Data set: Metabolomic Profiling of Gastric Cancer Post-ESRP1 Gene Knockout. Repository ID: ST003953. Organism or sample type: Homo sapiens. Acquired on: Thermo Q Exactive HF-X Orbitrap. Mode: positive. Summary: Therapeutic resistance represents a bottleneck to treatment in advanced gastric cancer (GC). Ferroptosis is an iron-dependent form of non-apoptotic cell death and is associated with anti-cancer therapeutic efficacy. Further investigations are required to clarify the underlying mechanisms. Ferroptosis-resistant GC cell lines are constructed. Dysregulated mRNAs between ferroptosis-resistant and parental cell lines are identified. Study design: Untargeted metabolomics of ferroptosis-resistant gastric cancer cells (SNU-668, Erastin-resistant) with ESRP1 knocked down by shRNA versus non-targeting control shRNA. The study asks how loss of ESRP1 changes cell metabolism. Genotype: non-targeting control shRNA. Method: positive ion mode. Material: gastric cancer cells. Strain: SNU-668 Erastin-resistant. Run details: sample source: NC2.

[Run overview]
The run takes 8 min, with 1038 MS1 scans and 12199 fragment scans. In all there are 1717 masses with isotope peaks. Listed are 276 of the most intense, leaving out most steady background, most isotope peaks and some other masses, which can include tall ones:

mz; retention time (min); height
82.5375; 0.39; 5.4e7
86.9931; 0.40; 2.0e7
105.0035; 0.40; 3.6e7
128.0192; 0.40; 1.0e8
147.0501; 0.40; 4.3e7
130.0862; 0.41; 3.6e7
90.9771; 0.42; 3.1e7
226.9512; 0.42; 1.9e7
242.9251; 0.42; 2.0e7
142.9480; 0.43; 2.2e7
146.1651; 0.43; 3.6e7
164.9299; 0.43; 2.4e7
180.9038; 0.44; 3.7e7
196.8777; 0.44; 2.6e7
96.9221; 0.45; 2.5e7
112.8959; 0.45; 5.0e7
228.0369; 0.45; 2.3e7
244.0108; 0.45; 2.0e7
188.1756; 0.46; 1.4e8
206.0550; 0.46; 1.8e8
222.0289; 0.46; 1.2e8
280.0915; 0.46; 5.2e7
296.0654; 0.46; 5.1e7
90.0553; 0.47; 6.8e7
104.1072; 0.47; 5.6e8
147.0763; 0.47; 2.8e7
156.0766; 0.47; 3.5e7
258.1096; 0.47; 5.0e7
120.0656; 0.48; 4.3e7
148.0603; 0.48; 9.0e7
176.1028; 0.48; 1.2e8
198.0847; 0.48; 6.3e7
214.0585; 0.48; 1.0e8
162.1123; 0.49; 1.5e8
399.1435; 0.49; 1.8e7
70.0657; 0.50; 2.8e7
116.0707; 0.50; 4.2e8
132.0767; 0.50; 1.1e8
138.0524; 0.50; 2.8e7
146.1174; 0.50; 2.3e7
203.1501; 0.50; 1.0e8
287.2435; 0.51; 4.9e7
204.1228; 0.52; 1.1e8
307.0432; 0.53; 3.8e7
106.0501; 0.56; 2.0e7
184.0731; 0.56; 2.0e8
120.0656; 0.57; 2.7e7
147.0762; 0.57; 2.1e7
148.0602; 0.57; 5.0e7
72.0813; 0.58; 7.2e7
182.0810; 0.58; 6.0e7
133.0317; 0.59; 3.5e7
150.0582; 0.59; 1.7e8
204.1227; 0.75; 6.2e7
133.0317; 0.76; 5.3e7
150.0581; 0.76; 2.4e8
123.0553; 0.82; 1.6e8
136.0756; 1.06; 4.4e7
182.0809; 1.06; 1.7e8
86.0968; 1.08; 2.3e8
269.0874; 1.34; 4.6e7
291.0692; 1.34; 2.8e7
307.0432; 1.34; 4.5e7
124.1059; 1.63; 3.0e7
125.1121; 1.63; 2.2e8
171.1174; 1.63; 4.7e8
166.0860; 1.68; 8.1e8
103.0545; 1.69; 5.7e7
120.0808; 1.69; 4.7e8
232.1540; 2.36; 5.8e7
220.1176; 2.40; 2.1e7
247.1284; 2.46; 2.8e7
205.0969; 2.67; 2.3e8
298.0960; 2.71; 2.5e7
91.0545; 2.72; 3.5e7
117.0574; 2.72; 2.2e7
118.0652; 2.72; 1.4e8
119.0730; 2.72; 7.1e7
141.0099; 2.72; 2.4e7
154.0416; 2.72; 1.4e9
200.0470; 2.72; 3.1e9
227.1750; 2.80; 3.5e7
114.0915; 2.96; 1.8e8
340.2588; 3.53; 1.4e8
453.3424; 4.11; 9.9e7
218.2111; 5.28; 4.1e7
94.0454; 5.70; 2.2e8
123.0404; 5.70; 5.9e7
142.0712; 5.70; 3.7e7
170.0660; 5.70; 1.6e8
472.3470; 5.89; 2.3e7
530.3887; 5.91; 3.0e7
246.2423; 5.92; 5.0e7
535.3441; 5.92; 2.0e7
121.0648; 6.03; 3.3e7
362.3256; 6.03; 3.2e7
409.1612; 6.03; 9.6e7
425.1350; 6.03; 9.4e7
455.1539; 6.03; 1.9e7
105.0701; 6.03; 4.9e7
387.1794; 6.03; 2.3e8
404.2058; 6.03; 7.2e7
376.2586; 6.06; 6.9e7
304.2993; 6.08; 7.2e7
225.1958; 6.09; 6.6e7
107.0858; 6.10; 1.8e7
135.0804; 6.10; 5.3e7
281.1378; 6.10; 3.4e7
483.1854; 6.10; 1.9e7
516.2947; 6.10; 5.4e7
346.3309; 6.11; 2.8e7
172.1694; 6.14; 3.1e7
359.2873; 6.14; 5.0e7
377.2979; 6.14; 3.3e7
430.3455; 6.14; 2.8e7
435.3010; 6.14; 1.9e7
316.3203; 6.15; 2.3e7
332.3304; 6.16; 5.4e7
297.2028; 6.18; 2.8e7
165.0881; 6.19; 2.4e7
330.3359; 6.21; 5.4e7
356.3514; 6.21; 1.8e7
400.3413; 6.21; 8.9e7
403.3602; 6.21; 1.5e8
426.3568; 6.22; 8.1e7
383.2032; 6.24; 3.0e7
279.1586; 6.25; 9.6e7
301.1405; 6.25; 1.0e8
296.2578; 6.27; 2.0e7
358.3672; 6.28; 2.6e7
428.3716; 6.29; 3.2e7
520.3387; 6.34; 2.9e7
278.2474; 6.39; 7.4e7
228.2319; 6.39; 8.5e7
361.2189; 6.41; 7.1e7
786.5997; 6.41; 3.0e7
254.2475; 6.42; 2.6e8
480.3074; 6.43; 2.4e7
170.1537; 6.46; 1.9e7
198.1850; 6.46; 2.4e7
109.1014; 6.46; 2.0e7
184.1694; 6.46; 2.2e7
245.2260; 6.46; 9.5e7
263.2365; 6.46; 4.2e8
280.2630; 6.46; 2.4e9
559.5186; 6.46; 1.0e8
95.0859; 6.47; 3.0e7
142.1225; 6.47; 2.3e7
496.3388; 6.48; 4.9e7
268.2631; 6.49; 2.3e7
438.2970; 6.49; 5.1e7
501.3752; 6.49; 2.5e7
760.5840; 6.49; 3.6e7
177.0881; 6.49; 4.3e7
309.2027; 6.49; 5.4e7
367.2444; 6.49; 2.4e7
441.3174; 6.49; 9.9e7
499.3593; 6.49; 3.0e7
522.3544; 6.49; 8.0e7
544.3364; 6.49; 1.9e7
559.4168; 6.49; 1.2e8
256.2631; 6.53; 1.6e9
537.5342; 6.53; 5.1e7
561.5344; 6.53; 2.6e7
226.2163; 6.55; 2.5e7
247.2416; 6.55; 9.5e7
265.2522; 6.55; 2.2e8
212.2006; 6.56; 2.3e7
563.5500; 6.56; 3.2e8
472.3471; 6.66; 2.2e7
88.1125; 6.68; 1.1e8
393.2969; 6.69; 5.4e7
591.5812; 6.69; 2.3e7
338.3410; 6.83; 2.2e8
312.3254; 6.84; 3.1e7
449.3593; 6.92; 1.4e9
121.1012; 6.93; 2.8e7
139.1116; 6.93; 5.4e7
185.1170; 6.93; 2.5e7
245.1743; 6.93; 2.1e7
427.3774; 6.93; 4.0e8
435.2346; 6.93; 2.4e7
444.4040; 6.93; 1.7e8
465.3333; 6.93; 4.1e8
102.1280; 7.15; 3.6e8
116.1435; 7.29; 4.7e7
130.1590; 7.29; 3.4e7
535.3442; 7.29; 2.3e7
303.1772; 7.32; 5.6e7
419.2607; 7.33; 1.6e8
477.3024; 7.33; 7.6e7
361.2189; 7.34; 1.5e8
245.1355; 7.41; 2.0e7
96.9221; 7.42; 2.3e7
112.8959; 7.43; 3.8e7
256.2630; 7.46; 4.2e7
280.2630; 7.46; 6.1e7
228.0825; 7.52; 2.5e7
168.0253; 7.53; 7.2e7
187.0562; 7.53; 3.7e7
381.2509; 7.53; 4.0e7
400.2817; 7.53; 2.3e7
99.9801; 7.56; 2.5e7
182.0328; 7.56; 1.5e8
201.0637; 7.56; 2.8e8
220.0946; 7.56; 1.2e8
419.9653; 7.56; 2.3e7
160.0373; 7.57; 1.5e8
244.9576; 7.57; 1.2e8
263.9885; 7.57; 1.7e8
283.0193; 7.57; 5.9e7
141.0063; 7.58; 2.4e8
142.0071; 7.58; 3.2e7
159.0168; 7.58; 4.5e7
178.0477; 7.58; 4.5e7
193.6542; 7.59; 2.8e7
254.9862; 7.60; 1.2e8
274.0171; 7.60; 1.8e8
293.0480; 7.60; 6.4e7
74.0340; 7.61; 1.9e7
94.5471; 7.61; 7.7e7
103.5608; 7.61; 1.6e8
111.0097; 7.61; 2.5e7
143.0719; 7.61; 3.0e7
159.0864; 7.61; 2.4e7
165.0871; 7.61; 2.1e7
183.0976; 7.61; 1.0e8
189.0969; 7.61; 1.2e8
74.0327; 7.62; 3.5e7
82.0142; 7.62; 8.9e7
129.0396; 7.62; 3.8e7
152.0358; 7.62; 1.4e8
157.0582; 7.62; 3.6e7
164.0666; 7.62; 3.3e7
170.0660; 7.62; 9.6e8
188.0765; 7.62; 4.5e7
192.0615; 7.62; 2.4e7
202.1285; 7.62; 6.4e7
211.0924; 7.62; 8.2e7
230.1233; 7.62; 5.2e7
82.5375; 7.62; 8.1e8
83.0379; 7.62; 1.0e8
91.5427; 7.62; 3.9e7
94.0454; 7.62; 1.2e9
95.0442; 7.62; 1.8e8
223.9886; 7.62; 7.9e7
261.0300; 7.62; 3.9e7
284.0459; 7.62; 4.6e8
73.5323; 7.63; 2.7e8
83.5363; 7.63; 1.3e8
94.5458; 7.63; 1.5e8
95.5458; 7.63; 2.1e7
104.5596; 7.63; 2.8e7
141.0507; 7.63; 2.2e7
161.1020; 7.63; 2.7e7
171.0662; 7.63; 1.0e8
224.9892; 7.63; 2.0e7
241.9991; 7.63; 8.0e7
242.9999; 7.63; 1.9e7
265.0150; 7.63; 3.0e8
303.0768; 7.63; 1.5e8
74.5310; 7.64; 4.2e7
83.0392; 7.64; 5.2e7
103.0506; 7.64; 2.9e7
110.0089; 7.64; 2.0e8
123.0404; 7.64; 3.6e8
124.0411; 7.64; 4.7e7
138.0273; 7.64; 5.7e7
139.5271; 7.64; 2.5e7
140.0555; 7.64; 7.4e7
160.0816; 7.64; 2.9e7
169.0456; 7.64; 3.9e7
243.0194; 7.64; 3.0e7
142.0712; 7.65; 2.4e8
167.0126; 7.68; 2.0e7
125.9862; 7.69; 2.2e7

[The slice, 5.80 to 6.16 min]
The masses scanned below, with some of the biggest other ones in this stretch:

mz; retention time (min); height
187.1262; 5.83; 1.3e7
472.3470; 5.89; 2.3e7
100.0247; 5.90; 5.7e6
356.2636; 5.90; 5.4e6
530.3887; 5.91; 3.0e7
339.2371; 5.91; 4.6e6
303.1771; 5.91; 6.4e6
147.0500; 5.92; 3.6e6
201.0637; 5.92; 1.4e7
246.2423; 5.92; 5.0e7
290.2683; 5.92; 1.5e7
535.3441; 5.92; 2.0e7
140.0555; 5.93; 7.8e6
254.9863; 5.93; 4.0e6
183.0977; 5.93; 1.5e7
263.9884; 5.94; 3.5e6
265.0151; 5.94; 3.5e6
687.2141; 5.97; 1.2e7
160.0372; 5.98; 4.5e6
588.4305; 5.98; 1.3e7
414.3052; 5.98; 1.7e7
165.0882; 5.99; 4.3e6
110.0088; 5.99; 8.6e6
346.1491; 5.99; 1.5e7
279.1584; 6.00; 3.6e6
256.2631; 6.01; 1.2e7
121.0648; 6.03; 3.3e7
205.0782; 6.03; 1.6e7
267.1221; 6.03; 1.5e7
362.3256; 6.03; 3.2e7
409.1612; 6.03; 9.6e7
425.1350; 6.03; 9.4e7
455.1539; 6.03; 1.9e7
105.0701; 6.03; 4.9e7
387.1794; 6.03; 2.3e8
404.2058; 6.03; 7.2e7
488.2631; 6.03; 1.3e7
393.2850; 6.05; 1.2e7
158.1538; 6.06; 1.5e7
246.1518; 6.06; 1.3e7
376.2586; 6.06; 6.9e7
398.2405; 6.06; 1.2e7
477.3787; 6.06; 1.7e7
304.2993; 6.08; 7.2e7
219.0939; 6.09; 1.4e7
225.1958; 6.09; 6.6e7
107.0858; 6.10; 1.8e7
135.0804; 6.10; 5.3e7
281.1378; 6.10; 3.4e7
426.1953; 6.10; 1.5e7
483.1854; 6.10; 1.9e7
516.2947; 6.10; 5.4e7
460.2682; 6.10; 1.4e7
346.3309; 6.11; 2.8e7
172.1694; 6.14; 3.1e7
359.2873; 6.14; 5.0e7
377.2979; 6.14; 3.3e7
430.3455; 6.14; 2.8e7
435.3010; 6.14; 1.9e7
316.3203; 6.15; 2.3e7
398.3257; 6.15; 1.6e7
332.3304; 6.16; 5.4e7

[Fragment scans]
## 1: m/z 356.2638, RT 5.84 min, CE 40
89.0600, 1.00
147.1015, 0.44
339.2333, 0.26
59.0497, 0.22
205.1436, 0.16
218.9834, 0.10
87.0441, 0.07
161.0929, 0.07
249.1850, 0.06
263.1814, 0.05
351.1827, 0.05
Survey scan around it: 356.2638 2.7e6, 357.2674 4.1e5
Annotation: Ion C16H38NO7+, likely [M+NH4]+ of C16H34O7; structure open.
Fragment ions:
  147.1015: C7H15O3+
  89.0600: C4H9O2+
  87.0441: C4H7O2+
  59.0497: C3H7O+
Chance of each structure for C16H34O7 [M+NH4]+:
  11% CC(O)COC(C)COC(C)COC(C)COCCOCCO
  4% CC(CO)OCC(C)OCC(C)OCC(C)OCCOCCO (in silico)
  85% other

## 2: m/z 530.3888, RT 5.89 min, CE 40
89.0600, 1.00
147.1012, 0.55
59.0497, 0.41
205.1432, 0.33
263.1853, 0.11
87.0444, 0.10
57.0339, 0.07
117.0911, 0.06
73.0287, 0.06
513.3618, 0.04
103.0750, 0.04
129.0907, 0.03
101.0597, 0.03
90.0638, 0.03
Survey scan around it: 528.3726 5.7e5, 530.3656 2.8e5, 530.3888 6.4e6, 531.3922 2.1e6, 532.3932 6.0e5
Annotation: Ion C25H56NO10+, likely [M+NH4]+ of C25H52O10; structure open.
Fragment ions:
  263.1853: C13H27O5+
  205.1432: C10H21O4+
  147.1012: C7H15O3+
  117.0911: C6H13O2+
  89.0600: C4H9O2+
  87.0444: C4H7O2+
  73.0287: C3H5O2+
  59.0497: C3H7O+
  57.0339: C3H5O+
Chance of each structure for C25H52O10 [M+NH4]+:
  8% CC(CO)OCC(C)OCC(C)OCC(C)OCC(C)OCC(C)OCC(C)OCCOCCO (in silico)
  3% COCC(O)COC(C)COC(C)COC(C)COC(C)COC(C)COC(C)COC(C)CO
  89% other

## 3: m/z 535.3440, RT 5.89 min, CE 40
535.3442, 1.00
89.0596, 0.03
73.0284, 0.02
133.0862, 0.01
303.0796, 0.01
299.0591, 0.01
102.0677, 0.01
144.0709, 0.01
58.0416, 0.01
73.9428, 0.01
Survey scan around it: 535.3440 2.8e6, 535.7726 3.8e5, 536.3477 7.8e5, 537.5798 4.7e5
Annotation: Elutes with scan 2, and together they fit one molecule, C25H52O10, as [M+NH4]+ there and [M+Na]+ here. The ion is then C25H52NaO10+.
Fragment ions:
  535.3442: C25H52NaO10+ precursor
  133.0862: C6H13O3+
  89.0596: C4H9O2+
  73.0284: C3H5O2+

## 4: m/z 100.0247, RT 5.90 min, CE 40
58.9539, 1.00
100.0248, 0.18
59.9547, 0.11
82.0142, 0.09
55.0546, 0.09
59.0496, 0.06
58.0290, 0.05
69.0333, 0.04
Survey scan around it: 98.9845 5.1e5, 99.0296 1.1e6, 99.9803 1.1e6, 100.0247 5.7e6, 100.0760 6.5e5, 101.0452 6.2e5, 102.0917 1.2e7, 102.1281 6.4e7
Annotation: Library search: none. No confident formula.

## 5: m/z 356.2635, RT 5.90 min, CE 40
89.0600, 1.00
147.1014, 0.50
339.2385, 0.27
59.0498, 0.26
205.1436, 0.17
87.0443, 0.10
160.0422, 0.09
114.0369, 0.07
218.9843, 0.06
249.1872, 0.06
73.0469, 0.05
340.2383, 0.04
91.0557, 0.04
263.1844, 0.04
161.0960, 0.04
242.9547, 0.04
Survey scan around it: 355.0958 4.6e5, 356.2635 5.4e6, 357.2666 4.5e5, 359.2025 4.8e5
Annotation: Ion C16H38NO7+, likely [M+NH4]+ of C16H34O7; structure open.
Fragment ions:
  339.2385: C16H35O7+ (loss of NH3)
  147.1014: C7H15O3+
  89.0600: C4H9O2+
  87.0443: C4H7O2+
  59.0498: C3H7O+
Chance of each structure for C16H34O7 [M+NH4]+:
  11% CC(O)COC(C)COC(C)COC(C)COCCOCCO
  4% CC(CO)OCC(C)OCC(C)OCC(C)OCCOCCO (in silico)
  85% other

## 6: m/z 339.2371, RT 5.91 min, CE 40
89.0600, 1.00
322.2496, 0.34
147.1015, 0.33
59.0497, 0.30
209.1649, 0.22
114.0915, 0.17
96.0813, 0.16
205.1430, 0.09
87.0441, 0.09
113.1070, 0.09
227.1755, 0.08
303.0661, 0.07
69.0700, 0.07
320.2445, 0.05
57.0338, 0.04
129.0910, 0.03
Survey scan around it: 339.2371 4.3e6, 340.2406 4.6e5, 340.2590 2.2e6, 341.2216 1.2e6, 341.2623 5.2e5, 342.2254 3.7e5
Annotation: Ion C16H35O7+, likely [M+H]+ of C16H34O7; structure open.
Fragment ions:
  205.1430: C10H21O4+
  147.1015: C7H15O3+
  89.0600: C4H9O2+
  87.0441: C4H7O2+
  69.0700: C5H9+
  59.0497: C3H7O+
  57.0338: C3H5O+
Chance of each structure for C16H34O7 [M+H]+:
  9% CC(O)COC(C)COC(C)COC(C)COCCOCCO
  3% CC(CO)OCC(C)OCC(C)OCC(C)OCCOCCO (in silico)
  88% other

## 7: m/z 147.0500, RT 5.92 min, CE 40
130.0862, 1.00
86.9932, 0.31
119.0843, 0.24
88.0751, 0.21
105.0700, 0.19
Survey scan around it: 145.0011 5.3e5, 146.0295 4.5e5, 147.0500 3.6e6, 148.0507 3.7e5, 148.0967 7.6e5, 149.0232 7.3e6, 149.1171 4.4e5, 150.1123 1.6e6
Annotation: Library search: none. No confident formula.

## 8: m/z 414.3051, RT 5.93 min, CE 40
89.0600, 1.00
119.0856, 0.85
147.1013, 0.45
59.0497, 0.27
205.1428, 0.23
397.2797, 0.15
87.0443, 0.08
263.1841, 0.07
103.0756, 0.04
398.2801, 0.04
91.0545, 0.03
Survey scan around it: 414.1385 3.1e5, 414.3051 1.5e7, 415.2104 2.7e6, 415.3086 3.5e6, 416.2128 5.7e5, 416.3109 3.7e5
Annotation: Ion C19H44NO8+, likely [M+NH4]+ of C19H40O8; structure open.
Fragment ions:
  397.2797: C19H41O8+ (loss of NH3)
  205.1428: C10H21O4+
  147.1013: C7H15O3+
  119.0856: C9H11+
  89.0600: C4H9O2+
  87.0443: C4H7O2+
  59.0497: C3H7O+

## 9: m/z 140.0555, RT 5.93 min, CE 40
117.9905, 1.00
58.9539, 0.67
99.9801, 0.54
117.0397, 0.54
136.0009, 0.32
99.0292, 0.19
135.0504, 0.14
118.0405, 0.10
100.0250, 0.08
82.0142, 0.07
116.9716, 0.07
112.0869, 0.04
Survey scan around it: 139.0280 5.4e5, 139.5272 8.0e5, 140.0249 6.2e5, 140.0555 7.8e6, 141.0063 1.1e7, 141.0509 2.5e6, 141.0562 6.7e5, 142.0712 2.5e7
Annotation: Likely magnesium adduct ion: MgC5H10NO2+.

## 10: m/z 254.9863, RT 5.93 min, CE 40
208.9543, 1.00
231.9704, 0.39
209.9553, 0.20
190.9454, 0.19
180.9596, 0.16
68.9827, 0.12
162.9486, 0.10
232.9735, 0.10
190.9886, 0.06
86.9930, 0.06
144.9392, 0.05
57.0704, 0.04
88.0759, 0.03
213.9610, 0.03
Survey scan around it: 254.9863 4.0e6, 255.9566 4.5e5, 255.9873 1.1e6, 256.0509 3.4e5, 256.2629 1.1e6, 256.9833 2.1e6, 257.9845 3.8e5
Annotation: Reads as inorganic or metal-containing ion.

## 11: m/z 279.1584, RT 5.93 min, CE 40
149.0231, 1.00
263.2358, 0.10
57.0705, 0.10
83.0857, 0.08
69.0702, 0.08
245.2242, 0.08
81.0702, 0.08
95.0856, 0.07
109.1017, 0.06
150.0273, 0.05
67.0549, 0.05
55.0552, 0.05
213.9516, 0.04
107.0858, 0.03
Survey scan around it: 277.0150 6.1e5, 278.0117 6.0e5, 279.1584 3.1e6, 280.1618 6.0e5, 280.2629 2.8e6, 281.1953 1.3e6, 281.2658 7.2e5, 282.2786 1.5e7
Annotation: [M+H]+ of C16H22O4; a weak lead is Dibutyl phthalate, CCCCOC(=O)c1ccccc1C(=O)OCCCC or something close to it.
Fragment ions:
  149.0231: C8H5O3+
  109.1017: C8H13+
  95.0856: C7H11+
  83.0857: C6H11+
  81.0702: C6H9+
  69.0702: C5H9+
  67.0549: C5H7+
  57.0705: C4H9+
  55.0552: C4H7+

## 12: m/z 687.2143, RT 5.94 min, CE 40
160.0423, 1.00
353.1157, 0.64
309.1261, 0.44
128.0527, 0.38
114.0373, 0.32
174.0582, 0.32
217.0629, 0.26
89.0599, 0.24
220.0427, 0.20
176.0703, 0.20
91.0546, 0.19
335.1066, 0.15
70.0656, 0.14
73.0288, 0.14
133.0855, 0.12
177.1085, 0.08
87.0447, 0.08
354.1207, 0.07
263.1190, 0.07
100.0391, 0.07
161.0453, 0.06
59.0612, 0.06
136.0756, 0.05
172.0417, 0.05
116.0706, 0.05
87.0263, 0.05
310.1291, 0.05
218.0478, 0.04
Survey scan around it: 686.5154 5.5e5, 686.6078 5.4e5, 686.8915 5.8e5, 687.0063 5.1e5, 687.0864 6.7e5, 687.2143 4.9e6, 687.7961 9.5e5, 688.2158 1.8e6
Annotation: Tentative composition C32H39N4O9S2+.
Fragment ions:
  220.0427: C11H10NO2S+
  218.0478: C8H12NO4S+
  176.0703: C10H10NO2+
  174.0582: C7H12NO2S+
  160.0423: C6H10NO2S+
  136.0756: C8H10NO+
  128.0527: C6H10NS+
  116.0706: C5H10NO2+
  114.0373: C5H8NS+
  100.0391: C4H6NO2+
  91.0546: C7H7+
  87.0447: C4H7O2+
  87.0263: C4H7S+
  73.0288: C3H5O2+
  70.0656: C4H8N+
  59.0612: C2H7N2+

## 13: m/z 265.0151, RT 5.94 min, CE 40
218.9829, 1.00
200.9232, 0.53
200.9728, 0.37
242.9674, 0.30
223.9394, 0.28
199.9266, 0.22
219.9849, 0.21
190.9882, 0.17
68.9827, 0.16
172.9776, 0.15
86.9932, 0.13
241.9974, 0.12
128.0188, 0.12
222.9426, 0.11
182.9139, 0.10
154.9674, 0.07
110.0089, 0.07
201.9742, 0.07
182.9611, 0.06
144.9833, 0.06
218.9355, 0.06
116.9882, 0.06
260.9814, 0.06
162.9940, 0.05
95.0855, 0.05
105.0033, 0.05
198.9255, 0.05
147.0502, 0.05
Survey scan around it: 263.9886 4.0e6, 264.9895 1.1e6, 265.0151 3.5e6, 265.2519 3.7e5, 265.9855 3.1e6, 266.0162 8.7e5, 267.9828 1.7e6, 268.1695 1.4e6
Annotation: Reads as inorganic or metal-containing ion.

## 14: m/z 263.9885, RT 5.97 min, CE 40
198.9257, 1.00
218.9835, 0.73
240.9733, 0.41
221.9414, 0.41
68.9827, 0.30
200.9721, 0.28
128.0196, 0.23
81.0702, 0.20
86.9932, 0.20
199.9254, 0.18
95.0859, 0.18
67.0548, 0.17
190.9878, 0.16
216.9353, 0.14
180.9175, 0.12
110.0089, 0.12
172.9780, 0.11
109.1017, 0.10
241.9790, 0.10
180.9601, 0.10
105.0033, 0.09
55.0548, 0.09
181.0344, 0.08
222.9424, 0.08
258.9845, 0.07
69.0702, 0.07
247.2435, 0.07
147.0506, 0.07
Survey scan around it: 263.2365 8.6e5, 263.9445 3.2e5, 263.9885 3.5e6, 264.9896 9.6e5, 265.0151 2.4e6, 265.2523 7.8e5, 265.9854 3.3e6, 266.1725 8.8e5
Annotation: Reads as inorganic or metal-containing ion.

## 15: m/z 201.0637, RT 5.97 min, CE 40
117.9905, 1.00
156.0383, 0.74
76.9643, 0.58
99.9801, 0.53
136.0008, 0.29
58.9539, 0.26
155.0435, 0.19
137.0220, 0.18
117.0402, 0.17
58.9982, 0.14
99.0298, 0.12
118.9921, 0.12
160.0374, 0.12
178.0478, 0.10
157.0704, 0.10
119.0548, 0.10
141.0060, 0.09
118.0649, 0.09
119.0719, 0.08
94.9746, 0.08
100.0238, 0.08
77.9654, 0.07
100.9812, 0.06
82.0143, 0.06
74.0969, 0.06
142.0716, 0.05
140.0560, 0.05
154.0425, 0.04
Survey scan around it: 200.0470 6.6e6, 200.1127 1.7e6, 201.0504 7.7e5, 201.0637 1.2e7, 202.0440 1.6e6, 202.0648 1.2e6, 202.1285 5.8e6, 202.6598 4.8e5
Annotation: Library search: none. No confident formula. By mass alone: 118.0649 C8H8N+.

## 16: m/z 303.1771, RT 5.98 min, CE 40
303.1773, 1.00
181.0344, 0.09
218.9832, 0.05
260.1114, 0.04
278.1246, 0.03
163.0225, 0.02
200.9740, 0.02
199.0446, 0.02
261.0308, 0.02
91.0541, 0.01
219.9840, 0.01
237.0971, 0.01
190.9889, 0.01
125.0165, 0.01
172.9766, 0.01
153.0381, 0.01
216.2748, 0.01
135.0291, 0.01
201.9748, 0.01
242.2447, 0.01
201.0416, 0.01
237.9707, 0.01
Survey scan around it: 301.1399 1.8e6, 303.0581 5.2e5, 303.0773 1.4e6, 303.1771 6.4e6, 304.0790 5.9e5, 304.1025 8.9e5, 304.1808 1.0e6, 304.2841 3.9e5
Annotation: Tentative composition C13H28NaO6+. Another ion of the same compound would help confirm this.

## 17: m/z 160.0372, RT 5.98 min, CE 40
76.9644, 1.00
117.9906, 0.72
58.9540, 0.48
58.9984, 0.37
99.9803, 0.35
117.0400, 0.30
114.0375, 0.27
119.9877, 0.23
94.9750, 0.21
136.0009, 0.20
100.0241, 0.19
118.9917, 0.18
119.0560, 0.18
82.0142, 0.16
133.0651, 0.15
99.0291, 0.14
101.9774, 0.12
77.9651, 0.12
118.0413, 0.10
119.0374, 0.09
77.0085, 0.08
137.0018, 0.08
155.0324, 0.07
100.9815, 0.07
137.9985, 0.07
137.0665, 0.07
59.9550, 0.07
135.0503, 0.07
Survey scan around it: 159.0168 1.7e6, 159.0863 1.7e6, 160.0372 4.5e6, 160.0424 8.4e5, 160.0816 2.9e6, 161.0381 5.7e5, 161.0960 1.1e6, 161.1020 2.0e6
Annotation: Likely magnesium adduct ion: MgC5H11NOCl+.

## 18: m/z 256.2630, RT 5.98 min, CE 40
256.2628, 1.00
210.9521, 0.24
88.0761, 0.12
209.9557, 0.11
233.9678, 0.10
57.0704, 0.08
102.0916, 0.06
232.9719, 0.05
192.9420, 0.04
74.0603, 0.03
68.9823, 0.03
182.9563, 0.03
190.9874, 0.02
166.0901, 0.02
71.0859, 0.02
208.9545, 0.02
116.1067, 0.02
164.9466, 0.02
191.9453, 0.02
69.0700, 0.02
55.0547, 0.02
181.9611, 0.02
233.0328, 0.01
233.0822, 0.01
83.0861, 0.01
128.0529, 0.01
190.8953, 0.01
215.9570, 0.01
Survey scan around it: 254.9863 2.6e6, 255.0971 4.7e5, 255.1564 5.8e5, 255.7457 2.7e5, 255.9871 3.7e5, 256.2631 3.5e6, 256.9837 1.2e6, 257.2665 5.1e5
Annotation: Ion formula C16H34NO+; adduct and structure open.

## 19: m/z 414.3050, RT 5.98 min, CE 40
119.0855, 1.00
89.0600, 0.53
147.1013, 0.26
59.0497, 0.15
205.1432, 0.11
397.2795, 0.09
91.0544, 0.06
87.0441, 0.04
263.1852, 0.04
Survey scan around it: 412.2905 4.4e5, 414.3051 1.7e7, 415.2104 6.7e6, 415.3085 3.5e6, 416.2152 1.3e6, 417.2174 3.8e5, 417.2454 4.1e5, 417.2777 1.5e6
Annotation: Ion C19H44NO8+, likely [M+NH4]+ of C19H40O8; structure open.
Fragment ions:
  397.2795: C19H41O8+ (loss of NH3)
  205.1432: C10H21O4+
  147.1013: C7H15O3+
  119.0855: C9H11+
  91.0544: C7H7+
  89.0600: C4H9O2+
  87.0441: C4H7O2+
  59.0497: C3H7O+

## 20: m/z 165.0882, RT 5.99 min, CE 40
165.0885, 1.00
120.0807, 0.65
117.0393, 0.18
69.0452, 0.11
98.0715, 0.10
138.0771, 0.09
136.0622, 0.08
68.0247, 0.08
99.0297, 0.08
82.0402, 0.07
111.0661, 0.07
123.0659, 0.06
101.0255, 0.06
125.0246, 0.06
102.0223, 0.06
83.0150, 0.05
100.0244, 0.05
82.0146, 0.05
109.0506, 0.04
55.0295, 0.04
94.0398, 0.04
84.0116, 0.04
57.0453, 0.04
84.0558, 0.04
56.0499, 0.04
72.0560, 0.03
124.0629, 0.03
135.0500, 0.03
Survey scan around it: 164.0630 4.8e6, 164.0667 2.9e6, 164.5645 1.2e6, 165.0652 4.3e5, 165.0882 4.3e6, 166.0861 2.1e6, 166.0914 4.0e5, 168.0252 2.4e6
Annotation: Tentative composition C6H9N6+. The call may need more than this one scan.

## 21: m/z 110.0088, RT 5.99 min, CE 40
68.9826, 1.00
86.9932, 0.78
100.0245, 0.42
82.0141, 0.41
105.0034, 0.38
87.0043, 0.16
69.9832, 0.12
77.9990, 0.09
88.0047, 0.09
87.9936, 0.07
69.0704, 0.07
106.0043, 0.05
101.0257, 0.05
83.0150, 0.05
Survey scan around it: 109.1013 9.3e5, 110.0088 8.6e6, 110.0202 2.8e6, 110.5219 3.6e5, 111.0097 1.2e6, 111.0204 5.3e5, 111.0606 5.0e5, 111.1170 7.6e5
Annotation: Likely magnesium adduct ion: MgC3H4NO2+.

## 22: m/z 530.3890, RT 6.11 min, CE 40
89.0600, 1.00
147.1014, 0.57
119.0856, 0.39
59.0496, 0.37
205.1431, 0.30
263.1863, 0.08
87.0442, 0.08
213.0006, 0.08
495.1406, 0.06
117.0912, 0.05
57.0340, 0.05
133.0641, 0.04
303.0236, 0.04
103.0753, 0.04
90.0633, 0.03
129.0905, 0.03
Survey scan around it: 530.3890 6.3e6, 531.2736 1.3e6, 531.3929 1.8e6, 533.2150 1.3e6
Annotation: Tentative composition C25H56NO10+.
Fragment ions:
  263.1863: C13H27O5+
  205.1431: C10H21O4+
  147.1014: C7H15O3+
  133.0641: C9H9O+
  119.0856: C9H11+
  117.0912: C6H13O2+
  103.0753: C5H11O2+
  89.0600: C4H9O2+
  87.0442: C4H7O2+
  59.0496: C3H7O+
  57.0340: C3H5O+
Chance of each structure for C25H52O10 [M+NH4]+:
  9% CC(CO)OCC(C)OCC(C)OCC(C)OCC(C)OCC(C)OCC(C)OCCOCCO (in silico)
  7% COCC(O)COC(C)COC(C)COC(C)COC(C)COC(C)COC(C)COC(C)CO
  84% other

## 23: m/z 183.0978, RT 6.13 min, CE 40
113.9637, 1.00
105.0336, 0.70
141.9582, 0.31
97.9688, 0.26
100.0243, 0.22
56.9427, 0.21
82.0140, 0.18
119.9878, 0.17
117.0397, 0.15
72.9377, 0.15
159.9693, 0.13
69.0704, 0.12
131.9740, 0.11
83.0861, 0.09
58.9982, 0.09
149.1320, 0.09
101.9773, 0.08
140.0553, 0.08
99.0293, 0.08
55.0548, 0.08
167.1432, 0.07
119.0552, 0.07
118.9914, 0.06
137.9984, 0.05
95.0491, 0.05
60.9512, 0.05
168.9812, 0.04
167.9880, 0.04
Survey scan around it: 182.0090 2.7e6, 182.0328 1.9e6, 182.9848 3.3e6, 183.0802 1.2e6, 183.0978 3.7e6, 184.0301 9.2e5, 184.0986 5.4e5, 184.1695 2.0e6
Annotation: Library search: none. No confident formula. By mass alone: 83.0861 C6H11+, 69.0704 C5H9+, 55.0548 C4H7+. The spectrum may be mixed.

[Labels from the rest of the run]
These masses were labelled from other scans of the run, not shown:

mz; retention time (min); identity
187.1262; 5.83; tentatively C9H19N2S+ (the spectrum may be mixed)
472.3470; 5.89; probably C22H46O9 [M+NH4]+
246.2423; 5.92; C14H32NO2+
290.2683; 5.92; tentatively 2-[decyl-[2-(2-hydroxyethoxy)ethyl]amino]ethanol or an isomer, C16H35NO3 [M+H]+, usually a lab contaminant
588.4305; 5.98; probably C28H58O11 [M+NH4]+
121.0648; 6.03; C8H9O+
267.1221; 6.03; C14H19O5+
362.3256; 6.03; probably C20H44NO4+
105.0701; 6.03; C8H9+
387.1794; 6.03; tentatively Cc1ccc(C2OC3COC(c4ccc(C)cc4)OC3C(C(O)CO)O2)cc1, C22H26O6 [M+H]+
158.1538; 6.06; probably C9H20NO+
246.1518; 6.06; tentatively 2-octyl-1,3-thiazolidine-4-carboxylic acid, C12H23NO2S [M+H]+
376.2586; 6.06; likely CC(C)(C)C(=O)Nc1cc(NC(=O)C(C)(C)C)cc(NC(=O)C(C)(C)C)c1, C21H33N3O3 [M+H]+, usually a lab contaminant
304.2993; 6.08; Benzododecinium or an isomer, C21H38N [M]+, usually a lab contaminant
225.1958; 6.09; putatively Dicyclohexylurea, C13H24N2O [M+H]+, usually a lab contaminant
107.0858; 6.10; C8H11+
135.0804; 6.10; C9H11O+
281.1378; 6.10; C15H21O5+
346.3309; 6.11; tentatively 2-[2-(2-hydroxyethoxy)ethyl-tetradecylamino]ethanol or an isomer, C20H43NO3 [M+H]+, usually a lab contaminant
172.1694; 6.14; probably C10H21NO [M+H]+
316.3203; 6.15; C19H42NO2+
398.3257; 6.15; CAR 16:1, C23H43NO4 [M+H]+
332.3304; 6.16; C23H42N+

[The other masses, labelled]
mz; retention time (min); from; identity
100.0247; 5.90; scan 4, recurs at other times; not assigned (perhaps background, or a peak's tail)
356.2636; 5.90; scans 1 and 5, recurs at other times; probably C16H34O7 [M+NH4]+ (perhaps background, or a peak's tail)
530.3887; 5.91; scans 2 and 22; probably C25H52O10 [M+NH4]+
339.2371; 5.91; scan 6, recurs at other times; probably C16H34O7 [M+H]+ (perhaps background, or a peak's tail)
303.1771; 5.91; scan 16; tentatively C13H28NaO6+
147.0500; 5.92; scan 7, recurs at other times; not assigned (perhaps background, or a peak's tail)
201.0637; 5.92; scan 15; not assigned
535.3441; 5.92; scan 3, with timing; probably [M+Na]+ of the molecule that gives 530.3887 (C25H52O10)
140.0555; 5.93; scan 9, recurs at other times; probably a magnesium adduct ion (perhaps background, or a peak's tail)
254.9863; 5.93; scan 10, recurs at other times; probably an inorganic or metal-containing ion (perhaps background, or a peak's tail)
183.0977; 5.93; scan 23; not assigned
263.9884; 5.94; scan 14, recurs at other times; probably an inorganic or metal-containing ion (perhaps background, or a peak's tail)
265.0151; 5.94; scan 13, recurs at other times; probably an inorganic or metal-containing ion (perhaps background, or a peak's tail)
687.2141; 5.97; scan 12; tentatively C32H39N4O9S2+
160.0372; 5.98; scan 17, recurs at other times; probably a magnesium adduct ion (perhaps background, or a peak's tail)
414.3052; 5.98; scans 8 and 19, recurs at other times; probably C19H40O8 [M+NH4]+ (perhaps background, or a peak's tail)
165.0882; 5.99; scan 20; tentatively C6H9N6+
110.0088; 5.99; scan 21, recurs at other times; probably a magnesium adduct ion (perhaps background, or a peak's tail)
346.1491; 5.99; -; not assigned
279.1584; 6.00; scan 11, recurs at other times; tentatively Dibutyl phthalate or an isomer, C16H22O4 [M+H]+, usually a lab contaminant (perhaps background, or a peak's tail)
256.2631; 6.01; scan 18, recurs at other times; probably C16H34NO+ (perhaps background, or a peak's tail)
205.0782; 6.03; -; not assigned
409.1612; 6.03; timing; probably [M+Na]+ of the molecule that gives 387.1794 (C22H26O6)
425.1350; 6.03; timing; probably [M+K]+ of the molecule that gives 387.1794 (C22H26O6)
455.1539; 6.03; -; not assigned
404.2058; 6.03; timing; probably [M+NH4]+ of the molecule that gives 387.1794 (C22H26O6)
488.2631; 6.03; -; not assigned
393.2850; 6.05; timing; probably [M+NH4]+ of the molecule that gives 376.2586 (C21H33N3O3), usually a lab contaminant
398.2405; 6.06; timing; probably [M+Na]+ of the molecule that gives 376.2586 (C21H33N3O3), usually a lab contaminant
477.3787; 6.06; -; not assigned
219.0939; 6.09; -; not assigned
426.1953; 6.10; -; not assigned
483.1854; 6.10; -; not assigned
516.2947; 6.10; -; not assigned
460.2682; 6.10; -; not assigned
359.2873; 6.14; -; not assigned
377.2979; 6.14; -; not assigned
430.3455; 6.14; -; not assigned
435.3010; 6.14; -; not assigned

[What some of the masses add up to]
- At 5.91 min, 2 masses probably come from one molecule, C25H52O10: 530.3887 [M+NH4]+ and 535.3441 [M+Na]+.
- At 6.03 min, 4 masses probably come from one molecule, tentatively Cc1ccc(C2OC3COC(c4ccc(C)cc4)OC3C(C(O)CO)O2)cc1 (C22H26O6): 387.1794 [M+H]+, 409.1612 [M+Na]+, 404.2058 [M+NH4]+ and 425.1350 [M+K]+.
- At 6.06 min, 3 masses probably come from one molecule, likely CC(C)(C)C(=O)Nc1cc(NC(=O)C(C)(C)C)cc(NC(=O)C(C)(C)C)c1 (C21H33N3O3), usually a lab contaminant: 376.2586 [M+H]+, 398.2405 [M+Na]+ and 393.2850 [M+NH4]+.